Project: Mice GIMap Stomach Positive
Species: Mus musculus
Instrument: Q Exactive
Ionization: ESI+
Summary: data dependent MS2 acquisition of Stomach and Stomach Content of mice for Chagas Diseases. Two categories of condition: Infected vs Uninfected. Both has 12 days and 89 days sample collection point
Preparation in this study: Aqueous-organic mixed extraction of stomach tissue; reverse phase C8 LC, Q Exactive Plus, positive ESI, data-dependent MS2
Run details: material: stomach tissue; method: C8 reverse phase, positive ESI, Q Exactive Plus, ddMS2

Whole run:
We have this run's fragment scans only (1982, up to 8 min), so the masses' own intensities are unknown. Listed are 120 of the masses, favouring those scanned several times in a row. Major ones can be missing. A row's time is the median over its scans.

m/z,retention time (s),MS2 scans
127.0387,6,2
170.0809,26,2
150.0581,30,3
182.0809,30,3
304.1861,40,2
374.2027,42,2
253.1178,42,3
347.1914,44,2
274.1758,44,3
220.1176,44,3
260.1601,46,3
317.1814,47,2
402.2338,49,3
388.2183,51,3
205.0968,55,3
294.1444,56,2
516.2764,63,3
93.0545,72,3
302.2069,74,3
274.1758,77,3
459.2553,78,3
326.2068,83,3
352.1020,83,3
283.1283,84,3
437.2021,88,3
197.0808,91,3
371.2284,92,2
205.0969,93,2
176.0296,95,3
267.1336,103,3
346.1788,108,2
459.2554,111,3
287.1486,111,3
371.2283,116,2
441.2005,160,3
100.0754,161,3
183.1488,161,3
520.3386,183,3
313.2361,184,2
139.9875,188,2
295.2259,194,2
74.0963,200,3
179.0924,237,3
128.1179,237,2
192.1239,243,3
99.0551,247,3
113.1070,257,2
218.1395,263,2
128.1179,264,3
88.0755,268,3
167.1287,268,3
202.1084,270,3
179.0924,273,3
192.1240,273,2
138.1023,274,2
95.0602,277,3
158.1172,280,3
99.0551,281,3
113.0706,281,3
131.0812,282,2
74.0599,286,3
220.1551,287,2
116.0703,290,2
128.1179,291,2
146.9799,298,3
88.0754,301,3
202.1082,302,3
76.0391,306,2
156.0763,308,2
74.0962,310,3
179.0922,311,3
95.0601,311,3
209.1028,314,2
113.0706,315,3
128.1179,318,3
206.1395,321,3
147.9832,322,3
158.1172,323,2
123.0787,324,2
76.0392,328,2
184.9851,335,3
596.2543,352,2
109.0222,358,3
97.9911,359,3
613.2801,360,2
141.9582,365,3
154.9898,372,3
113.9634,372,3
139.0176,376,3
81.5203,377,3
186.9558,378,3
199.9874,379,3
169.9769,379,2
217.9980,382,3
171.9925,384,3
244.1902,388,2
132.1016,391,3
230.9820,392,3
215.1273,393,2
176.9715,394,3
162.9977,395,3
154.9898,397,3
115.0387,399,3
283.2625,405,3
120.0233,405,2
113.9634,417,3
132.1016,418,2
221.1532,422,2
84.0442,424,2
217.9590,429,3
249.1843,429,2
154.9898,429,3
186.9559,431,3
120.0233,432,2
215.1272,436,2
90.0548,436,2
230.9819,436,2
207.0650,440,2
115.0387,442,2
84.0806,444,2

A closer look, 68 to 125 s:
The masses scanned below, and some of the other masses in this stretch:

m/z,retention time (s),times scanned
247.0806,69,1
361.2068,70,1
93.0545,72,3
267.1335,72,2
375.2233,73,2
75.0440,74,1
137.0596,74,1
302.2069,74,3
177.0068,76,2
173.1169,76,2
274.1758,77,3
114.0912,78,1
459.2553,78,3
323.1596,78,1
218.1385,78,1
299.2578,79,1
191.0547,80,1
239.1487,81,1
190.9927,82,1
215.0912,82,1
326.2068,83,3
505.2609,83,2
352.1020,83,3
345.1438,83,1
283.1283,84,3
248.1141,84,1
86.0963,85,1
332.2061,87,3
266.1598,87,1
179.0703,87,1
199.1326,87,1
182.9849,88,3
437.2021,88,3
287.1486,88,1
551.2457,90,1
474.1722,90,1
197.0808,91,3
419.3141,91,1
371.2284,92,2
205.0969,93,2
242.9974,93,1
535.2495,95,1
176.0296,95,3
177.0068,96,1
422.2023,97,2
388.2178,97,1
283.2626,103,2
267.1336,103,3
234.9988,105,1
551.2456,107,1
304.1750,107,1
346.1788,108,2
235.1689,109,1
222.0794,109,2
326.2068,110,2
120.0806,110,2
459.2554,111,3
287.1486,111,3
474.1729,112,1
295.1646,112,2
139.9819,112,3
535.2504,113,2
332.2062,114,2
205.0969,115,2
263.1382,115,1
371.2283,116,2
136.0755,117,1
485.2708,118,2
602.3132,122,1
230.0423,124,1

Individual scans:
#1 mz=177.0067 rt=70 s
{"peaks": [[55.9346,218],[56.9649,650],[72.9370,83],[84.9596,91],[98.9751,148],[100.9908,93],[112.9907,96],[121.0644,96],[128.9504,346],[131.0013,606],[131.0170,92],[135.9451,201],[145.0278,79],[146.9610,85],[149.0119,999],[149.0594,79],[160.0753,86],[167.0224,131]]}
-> Reads as inorganic or metal-containing ion. Estimated probability 0.80.

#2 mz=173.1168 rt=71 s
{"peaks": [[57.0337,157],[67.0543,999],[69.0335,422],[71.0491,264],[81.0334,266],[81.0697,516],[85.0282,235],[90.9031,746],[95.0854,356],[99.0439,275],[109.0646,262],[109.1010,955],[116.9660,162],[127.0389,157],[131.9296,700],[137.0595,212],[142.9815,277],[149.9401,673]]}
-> C9H17O3+; most likely C9H16O3 as [M+H]+. No structure assigned. Estimated probability 0.74.
Annotated peaks: 109.1010 C8H13+ loss of CH2O2 + H2O; 109.0646 C7H9O+; 99.0439 C5H7O2+ loss of C4H10O; 95.0854 C7H11+ loss of C2H6O3; 85.0282 C4H5O2+ loss of C5H12O; 81.0697 C6H9+ loss of C3H8O3; 81.0334 C5H5O+; 71.0491 C4H7O+ loss of C5H10O2; 69.0335 C4H5O+ loss of C5H12O2; 67.0543 C5H7+ loss of C4H10O3; 57.0337 C3H5O+ loss of C6H12O2

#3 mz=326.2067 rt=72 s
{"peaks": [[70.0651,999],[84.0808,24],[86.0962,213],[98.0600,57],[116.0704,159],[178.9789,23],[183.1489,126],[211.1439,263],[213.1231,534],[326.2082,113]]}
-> Tentatively Ile-Pro-Pro, CCC(C)C(N)C(=O)N1CCCC1C(=O)N1CCCC1C(=O)O or a related isomer (C16H27N3O4, [M+H]+). Estimated probability 0.57. Class: Polypeptides.
Annotated peaks: 326.2082 precursor; 213.1231 C10H17N2O3+ loss of C6H11NO; 211.1439 C11H19N2O2+ loss of C5H9NO2; 183.1489 C10H19N2O+ loss of C6H9NO3; 116.0704 C5H10NO2+; 98.0600 C5H8NO+; 86.0962 C5H12N+; 70.0651 C4H8N+

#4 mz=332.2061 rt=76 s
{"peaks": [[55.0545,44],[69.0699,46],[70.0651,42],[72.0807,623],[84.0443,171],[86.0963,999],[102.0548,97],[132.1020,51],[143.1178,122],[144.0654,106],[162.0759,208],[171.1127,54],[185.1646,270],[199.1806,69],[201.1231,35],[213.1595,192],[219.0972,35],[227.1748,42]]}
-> Tentative composition C16H30NO6+. Estimated probability 0.69.
Annotated peaks: 162.0759 C6H12NO4+ loss of C10H18O2; 144.0654 C6H10NO3+ loss of C10H20O3; 132.1020 C6H14NO2+; 102.0548 C4H8NO2+; 86.0963 C5H12N+; 84.0443 C4H6NO+; 72.0807 C4H10N+; 70.0651 C4H8N+; 69.0699 C5H9+; 55.0545 C4H7+
Candidates for C16H29NO6 [M+H]+, with the chance of each: 8% 3-hydroxyundecanoyl glutamic acid, CCCCCCCCC(O)CC(=O)NC(CCC(=O)O)C(=O)O (in silico); 7% 3-hydroxydecanoyl L-2-aminoadipic acid, CCCCCCCC(O)CC(=O)NC(CCCC(=O)O)C(=O)O (in silico); 85% other

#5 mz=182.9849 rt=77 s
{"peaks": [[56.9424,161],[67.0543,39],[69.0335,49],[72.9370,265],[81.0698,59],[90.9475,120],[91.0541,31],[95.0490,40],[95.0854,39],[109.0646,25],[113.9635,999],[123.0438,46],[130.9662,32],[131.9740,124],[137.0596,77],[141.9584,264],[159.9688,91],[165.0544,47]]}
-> Reads as inorganic or metal-containing ion. Estimated probability 0.80.

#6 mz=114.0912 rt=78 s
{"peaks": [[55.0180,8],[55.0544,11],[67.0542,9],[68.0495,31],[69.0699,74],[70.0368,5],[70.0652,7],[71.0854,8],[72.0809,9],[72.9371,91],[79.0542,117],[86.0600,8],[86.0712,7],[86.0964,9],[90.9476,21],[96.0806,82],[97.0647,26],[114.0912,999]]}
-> Tentatively Caprolactam, OC1=NCCCCC1 (C6H11NO, [M+H]+). Estimated probability 0.53.
Annotated peaks: 114.0912 precursor; 97.0647 C6H9O+ loss of NH3; 96.0806 C6H10N+ loss of H2O; 86.0964 C5H12N+ loss of CO; 86.0600 C4H8NO+ loss of C2H4; 79.0542 C6H7+ loss of H2O + NH3; 72.0809 C4H10N+ loss of C2H2O; 71.0854 C5H11+ loss of HNCO; 70.0652 C4H8N+ loss of C2H4O; 69.0699 C5H9+ loss of CH3NO; 68.0495 C4H6N+ loss of C2H6O; 67.0542 C5H7+ loss of CH5NO; 55.0544 C4H7+ loss of C2H5NO; 55.0180 C3H3O+ loss of C3H9N
Candidates, with the chance of each: 53% Caprolactam, OC1=NCCCCC1 as [M+H]+; 4% Aminocaproic acid, NCCCCCC(=O)O as [M+H-H2O]+; 43% other

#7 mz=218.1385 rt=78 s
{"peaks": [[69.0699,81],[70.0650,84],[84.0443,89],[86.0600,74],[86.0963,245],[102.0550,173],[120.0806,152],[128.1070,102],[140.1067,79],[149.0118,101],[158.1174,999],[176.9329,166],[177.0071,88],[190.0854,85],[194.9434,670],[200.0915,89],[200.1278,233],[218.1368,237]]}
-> Composition C10H20NO4+; not identified further. This scan alone may not settle the call. Estimated probability 0.98.
Annotated peaks: 218.1368 precursor; 200.1278 C10H18NO3+ loss of H2O; 158.1174 C8H16NO2+ loss of C2H4O2; 140.1067 C8H14NO+ loss of C2H6O3; 128.1070 C7H14NO+ loss of C3H6O3; 120.0806 C8H10N+; 102.0550 C4H8NO2+ loss of C6H12O2; 86.0963 C5H12N+ loss of C5H8O4; 86.0600 C4H8NO+ loss of C6H12O3; 84.0443 C4H6NO+ loss of C6H14O3; 70.0650 C4H8N+ loss of C6H12O4; 69.0699 C5H9+ loss of C5H11NO4

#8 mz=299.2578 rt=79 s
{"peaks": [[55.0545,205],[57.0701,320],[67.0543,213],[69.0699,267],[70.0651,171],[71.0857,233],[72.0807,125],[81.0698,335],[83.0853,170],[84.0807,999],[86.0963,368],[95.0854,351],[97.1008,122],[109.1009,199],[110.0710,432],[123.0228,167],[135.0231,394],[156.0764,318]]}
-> Small ions: 109.1009 C8H13+, 97.1008 C7H13+, 95.0854 C7H11+, 86.0963 C5H12N+, 84.0807 C5H10N+, 83.0853 C6H11+, 81.0698 C6H9+, 72.0807 C4H10N+, 71.0857 C5H11+, 70.0651 C4H8N+, 69.0699 C5H9+, 67.0543 C5H7+, 57.0701 C4H9+, 55.0545 C4H7+. Formula: undetermined. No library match.

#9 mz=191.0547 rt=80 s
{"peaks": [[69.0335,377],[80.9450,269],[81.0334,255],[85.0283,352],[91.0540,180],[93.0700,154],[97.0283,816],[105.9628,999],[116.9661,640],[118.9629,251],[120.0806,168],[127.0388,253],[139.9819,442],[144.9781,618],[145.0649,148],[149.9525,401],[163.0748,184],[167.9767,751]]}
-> Mass differences fit CH2O2 + H2O to 127.0388. Small ions: 127.0388 C6H7O3+, 120.0806 C8H10N+, 97.0283 C5H5O2+, 85.0283 C4H5O2+, 81.0334 C5H5O+, 69.0335 C4H5O+. Formula: undetermined. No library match.

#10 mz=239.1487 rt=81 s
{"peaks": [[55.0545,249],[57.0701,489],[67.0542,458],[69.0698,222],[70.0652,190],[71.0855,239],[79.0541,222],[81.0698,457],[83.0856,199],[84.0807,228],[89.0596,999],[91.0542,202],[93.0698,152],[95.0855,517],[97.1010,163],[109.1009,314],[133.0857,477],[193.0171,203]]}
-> Small ions: 133.0857 C6H13O3+, 89.0596 C4H9O2+, 84.0807 C5H10N+, 71.0855 C5H11+, 70.0652 C4H8N+, 57.0701 C4H9+, 55.0545 C4H7+. Formula: undetermined. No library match.

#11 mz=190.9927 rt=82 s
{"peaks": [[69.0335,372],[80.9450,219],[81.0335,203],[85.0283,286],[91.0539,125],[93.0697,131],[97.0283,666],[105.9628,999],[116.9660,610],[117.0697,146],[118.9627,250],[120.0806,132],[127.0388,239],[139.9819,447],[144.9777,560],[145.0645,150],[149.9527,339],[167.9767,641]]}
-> Reads as inorganic or metal-containing ion. Estimated probability 0.80.

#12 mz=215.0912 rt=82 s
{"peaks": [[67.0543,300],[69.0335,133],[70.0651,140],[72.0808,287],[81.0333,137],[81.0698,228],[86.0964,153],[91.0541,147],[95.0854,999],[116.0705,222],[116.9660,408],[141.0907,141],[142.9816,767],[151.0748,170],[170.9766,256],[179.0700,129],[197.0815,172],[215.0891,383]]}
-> Mass differences fit H2O to 197.0815, CH2O2 + H2O to 151.0748, C2H2O3 to 141.0907, C6H10O4 to 69.0335. Small ions: 141.0907 C8H13O2+, 95.0854 C7H11+, 91.0541 C7H7+, 81.0698 C6H9+, 81.0333 C5H5O+, 72.0808 C4H10N+, 70.0651 C4H8N+, 69.0335 C4H5O+, 67.0543 C5H7+. Formula: undetermined. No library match.

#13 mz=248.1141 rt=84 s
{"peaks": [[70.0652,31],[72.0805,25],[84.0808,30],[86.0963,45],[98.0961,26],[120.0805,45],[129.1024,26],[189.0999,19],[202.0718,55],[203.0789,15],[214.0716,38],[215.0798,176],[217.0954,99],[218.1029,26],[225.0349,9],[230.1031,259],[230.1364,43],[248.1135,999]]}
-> C11H14N5O2+; most likely C11H13N5O2 as [M+H]+. No structure assigned. Estimated probability 0.73.
Annotated peaks: 248.1135 precursor; 230.1031 C11H12N5O+ loss of H2O; 218.1029 C10H12N5O+ loss of CH2O; 217.0954 C10H11N5O+•; 215.0798 C10H9N5O+•; 214.0716 C10H8N5O+; 202.0718 C9H8N5O+ loss of C2H6O; 120.0805 C8H10N+ loss of C3H4N4O2; 84.0808 C5H10N+ loss of C6H4N4O2; 72.0805 C4H10N+ loss of C7H4N4O2; 70.0652 C4H8N+ loss of C7H6N4O2
Candidates for C11H13N5O2 [M+H]+, with the chance of each: 17% CC(CO)c1cn2c3nc[nH]c3c(=O)n(C)c2n1 (in silico); 83% other

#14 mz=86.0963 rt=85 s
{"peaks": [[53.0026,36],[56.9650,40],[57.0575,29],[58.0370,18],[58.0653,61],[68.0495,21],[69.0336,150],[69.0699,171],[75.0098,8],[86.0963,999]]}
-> Composition C5H12N+; not identified further. May be an in-source fragment.

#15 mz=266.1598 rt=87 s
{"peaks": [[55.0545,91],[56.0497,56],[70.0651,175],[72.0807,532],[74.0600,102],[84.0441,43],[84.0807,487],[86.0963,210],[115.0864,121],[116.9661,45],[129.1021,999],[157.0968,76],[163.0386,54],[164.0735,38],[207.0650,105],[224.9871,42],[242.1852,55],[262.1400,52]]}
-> Mass differences fit C6H12O6 to 86.0963. Small ions: 157.0968 C7H13N2O2+, 129.1021 C6H13N2O+, 115.0864 C5H11N2O+, 86.0963 C5H12N+, 84.0807 C5H10N+, 74.0600 C3H8NO+, 72.0807 C4H10N+, 70.0651 C4H8N+, 56.0497 C3H6N+, 55.0545 C4H7+. Formula candidates: C12H20N5O2+ 0.09. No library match.

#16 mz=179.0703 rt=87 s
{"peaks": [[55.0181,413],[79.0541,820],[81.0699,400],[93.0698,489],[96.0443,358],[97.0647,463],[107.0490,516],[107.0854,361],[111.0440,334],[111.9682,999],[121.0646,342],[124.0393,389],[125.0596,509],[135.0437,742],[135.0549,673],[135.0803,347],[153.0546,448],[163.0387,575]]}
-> Composition C10H11O3+; not identified further. Estimated probability 0.99.
Annotated peaks: 163.0387 C9H7O3+ loss of CH4; 153.0546 C8H9O3+ loss of C2H2; 135.0803 C9H11O+ loss of CO2; 135.0437 C8H7O2+ loss of C2H4O; 125.0596 C7H9O2+ loss of C3H2O; 121.0646 C8H9O+ loss of C2H2O2; 111.0440 C6H7O2+ loss of C4H4O; 107.0854 C8H11+ loss of C2O3; 107.0490 C7H7O+ loss of C3H4O2; 97.0647 C6H9O+ loss of C4H2O2; 93.0698 C7H9+ loss of C3H2O3; 81.0699 C6H9+ loss of C4H2O3; 79.0541 C6H7+ loss of C4H4O3; 55.0181 C3H3O+ loss of C7H8O2

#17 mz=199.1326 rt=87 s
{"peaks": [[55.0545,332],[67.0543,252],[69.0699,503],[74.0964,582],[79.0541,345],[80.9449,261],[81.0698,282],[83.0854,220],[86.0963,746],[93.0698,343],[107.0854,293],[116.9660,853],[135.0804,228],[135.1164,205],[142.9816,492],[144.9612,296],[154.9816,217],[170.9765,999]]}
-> Mass differences fit CH2O2 + H2O to 135.1164. Small ions: 135.1164 C10H15+, 107.0854 C8H11+, 93.0698 C7H9+, 83.0854 C6H11+, 81.0698 C6H9+, 79.0541 C6H7+, 74.0964 C4H12N+, 69.0699 C5H9+, 67.0543 C5H7+, 55.0545 C4H7+. Formula: undetermined. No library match.

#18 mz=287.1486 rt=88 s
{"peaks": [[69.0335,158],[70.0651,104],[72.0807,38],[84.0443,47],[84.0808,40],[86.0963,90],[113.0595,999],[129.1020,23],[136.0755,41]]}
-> Small ions: 113.0595 C6H9O2+, 86.0963 C5H12N+, 70.0651 C4H8N+, 69.0335 C4H5O+. Formula: undetermined. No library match.

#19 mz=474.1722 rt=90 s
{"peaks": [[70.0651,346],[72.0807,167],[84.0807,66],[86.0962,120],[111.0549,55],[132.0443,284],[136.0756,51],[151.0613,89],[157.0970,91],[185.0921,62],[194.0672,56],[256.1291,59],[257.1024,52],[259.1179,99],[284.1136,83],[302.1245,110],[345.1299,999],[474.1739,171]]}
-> Tentatively Folinic acid, Nc1nc(=O)c2c([nH]1)NCC(CNc1ccc(C(=O)NC(CCC(=O)O)C(=O)O)cc1)N2C=O (C20H23N7O7, [M+H]+). Estimated probability 0.69.
Annotated peaks: 474.1739 precursor; 345.1299 C15H17N6O4+ loss of C5H7NO3; 302.1245 C14H16N5O3+ loss of C6H8N2O4; 284.1136 C14H14N5O2+ loss of C6H10N2O5; 194.0672 C7H8N5O2+; 185.0921 C8H13N2O3+; 157.0970 C7H13N2O2+; 151.0613 C6H7N4O+; 136.0756 C8H10NO+; 132.0443 C8H6NO+; 111.0549 C5H7N2O+; 86.0962 C5H12N+; 84.0807 C5H10N+; 72.0807 C4H10N+; 70.0651 C4H8N+
Candidates for C20H23N7O7 [M+H]+, with the chance of each: 69% Folinic acid, Nc1nc(=O)c2c([nH]1)NCC(CNc1ccc(C(=O)NC(CCC(=O)O)C(=O)O)cc1)N2C=O; 31% other

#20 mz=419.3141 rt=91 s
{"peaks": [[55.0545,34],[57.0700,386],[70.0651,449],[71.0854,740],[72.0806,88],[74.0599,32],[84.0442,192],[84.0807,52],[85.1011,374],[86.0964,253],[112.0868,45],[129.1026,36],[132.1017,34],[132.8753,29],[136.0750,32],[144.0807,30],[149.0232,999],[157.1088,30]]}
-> Small ions: 86.0964 C5H12N+, 85.1011 C6H13+, 84.0807 C5H10N+, 84.0442 C4H6NO+, 72.0806 C4H10N+, 71.0854 C5H11+, 70.0651 C4H8N+, 57.0700 C4H9+. Formula: undetermined. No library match.

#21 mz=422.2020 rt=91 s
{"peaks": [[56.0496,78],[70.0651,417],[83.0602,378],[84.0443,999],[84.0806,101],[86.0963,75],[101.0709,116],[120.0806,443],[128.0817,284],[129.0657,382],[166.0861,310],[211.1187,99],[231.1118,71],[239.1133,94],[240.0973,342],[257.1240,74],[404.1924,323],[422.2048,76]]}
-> [M+H]+ of C19H27N5O6; probably Gln-Gln-Phe, NC(=O)CCC(N)C(=O)NC(CCC(N)=O)C(=O)NC(Cc1ccccc1)C(=O)O or a near isomer. Estimated probability 0.72.
Annotated peaks: 422.2048 precursor; 404.1924 C19H26N5O5+ loss of H2O; 257.1240 C10H17N4O4+ loss of C9H11NO2; 240.0973 C10H14N3O4+ loss of C9H14N2O2; 239.1133 C10H15N4O3+ loss of C9H13NO3; 231.1118 C13H15N2O2+ loss of C6H13N3O4; 211.1187 C9H15N4O2+; 166.0861 C9H12NO2+; 129.0657 C5H9N2O2+; 128.0817 C5H10N3O+; 120.0806 C8H10N+; 101.0709 C4H9N2O+; 86.0963 C5H12N+; 84.0806 C5H10N+; 84.0443 C4H6NO+; 83.0602 C4H7N2+; 70.0651 C4H8N+; 56.0496 C3H6N+

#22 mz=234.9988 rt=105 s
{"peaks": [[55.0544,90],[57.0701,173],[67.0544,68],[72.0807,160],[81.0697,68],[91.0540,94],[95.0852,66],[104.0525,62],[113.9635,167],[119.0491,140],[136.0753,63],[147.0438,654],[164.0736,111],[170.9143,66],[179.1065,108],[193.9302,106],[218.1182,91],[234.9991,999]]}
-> Tentative composition C10H7N2OS2+. This spectrum alone may not be enough to confirm it.

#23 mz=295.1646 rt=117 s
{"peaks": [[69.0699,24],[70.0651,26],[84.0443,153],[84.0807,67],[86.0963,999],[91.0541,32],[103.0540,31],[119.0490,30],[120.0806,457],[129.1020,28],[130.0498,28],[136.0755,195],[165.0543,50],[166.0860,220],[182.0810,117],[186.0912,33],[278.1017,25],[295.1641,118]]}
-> [M+H]+ of C15H22N2O4; probably H-Tyr-Leu-OH, CC(C)CC(NC(=O)C(N)Cc1ccc(O)cc1)C(=O)O or a near isomer. Estimated probability 0.75.
Annotated peaks: 295.1641 precursor; 182.0810 C9H12NO3+ loss of C6H11NO; 166.0860 C9H12NO2+ loss of C6H11NO2; 165.0543 C9H9O3+ loss of C6H14N2O; 136.0755 C8H10NO+ loss of C7H13NO3; 120.0806 C8H10N+ loss of C7H13NO4; 86.0963 C5H12N+; 84.0807 C5H10N+; 84.0443 C4H6NO+

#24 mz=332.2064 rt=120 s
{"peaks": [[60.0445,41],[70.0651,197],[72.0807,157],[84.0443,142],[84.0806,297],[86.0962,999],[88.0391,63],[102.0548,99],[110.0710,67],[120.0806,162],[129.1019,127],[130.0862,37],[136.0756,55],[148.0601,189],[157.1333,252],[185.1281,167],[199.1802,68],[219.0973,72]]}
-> Tentative composition C16H30NO6+. This scan alone may not settle the call. Estimated probability 0.67.
Annotated peaks: 148.0601 C5H10NO4+ loss of C11H20O2; 136.0756 C8H10NO+; 120.0806 C8H10N+; 102.0548 C4H8NO2+; 88.0391 C3H6NO2+; 86.0962 C5H12N+; 84.0806 C5H10N+; 84.0443 C4H6NO+; 72.0807 C4H10N+; 70.0651 C4H8N+; 60.0445 C2H6NO+

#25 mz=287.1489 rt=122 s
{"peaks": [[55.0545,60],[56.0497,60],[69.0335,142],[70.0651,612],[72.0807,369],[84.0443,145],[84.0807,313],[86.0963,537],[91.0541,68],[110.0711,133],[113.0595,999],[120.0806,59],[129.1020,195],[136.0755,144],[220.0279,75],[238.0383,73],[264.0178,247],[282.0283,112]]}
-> Small ions: 136.0755 C8H10NO+, 129.1020 C6H13N2O+, 120.0806 C8H10N+, 113.0595 C6H9O2+, 110.0711 C5H8N3+, 91.0541 C7H7+, 86.0963 C5H12N+, 84.0807 C5H10N+, 84.0443 C4H6NO+, 72.0807 C4H10N+, 70.0651 C4H8N+, 69.0335 C4H5O+, 56.0497 C3H6N+, 55.0545 C4H7+. Formula: undetermined. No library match.

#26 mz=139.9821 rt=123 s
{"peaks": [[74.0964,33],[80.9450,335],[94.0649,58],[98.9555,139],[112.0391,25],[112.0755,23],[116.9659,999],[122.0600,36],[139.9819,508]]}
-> Reads as inorganic or metal-containing ion. Estimated probability 0.80.

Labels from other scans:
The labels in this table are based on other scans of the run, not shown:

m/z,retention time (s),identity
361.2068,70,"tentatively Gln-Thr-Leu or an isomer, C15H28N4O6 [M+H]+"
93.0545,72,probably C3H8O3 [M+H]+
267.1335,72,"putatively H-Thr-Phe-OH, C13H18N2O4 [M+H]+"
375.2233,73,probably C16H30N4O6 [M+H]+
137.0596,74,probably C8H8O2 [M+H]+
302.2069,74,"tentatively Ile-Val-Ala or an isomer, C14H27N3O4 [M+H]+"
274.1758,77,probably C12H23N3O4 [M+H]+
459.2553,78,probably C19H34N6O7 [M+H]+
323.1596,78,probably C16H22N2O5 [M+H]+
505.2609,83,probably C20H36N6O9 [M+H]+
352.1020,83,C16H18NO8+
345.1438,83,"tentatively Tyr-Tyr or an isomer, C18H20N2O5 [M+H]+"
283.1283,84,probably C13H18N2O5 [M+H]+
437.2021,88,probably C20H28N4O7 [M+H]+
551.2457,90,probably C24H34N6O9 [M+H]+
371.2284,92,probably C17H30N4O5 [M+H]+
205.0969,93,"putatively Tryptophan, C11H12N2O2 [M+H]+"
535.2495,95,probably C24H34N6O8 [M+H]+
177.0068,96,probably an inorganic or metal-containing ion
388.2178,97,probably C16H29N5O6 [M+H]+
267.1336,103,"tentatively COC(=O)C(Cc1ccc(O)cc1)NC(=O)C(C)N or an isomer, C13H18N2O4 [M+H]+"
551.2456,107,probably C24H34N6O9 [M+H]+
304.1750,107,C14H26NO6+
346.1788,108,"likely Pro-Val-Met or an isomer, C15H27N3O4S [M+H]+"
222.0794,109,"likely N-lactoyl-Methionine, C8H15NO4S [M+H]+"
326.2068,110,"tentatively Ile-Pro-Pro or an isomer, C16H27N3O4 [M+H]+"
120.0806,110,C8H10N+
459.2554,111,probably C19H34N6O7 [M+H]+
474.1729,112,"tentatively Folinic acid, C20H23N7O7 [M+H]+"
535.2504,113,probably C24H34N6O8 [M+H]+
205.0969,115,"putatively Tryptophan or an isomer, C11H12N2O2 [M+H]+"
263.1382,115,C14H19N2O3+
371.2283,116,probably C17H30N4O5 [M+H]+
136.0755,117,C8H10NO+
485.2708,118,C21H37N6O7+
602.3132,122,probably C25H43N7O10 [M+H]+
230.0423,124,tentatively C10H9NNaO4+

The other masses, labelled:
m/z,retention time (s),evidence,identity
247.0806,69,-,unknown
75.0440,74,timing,probably [M+H-H2O]+ of the molecule that gives 93.0545 (C3H8O3)
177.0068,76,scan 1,probably an inorganic or metal-containing ion
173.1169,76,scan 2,probably C9H16O3 [M+H]+
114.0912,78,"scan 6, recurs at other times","tentatively Caprolactam, C6H11NO [M+H]+, usually a lab contaminant (perhaps background, or a peak's tail)"
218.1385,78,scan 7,probably C10H20NO4+
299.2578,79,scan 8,unknown
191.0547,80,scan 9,unknown
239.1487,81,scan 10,unknown
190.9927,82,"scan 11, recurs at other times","probably an inorganic or metal-containing ion (perhaps background, or a peak's tail)"
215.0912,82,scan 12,unknown
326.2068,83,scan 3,"tentatively Ile-Pro-Pro or an isomer, C16H27N3O4 [M+H]+"
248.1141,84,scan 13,probably C11H13N5O2 [M+H]+
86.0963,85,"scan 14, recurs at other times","probably C5H12N+ (perhaps background, or a peak's tail)"
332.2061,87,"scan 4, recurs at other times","tentatively C16H30NO6+ (perhaps background, or a peak's tail)"
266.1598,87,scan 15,unknown
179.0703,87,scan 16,C10H11O3+
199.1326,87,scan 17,unknown
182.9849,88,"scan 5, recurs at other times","probably an inorganic or metal-containing ion (perhaps background, or a peak's tail)"
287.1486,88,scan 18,unknown
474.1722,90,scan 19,"tentatively Folinic acid, C20H23N7O7 [M+H]+"
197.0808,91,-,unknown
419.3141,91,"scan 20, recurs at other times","unknown (perhaps background, or a peak's tail)"
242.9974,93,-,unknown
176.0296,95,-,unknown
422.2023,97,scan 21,"likely Gln-Gln-Phe or an isomer, C19H27N5O6 [M+H]+"
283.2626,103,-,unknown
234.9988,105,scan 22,tentatively C10H7N2OS2+
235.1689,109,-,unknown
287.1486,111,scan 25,unknown
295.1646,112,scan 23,"likely H-Tyr-Leu-OH or an isomer, C15H22N2O4 [M+H]+"
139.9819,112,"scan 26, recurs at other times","probably an inorganic or metal-containing ion (perhaps background, or a peak's tail)"
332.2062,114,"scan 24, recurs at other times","tentatively C16H30NO6+ (perhaps background, or a peak's tail)"

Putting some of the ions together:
- At 72 s, 2 masses probably come from one molecule, C3H8O3: 93.0545 [M+H]+ and 75.0440 [M+H-H2O]+.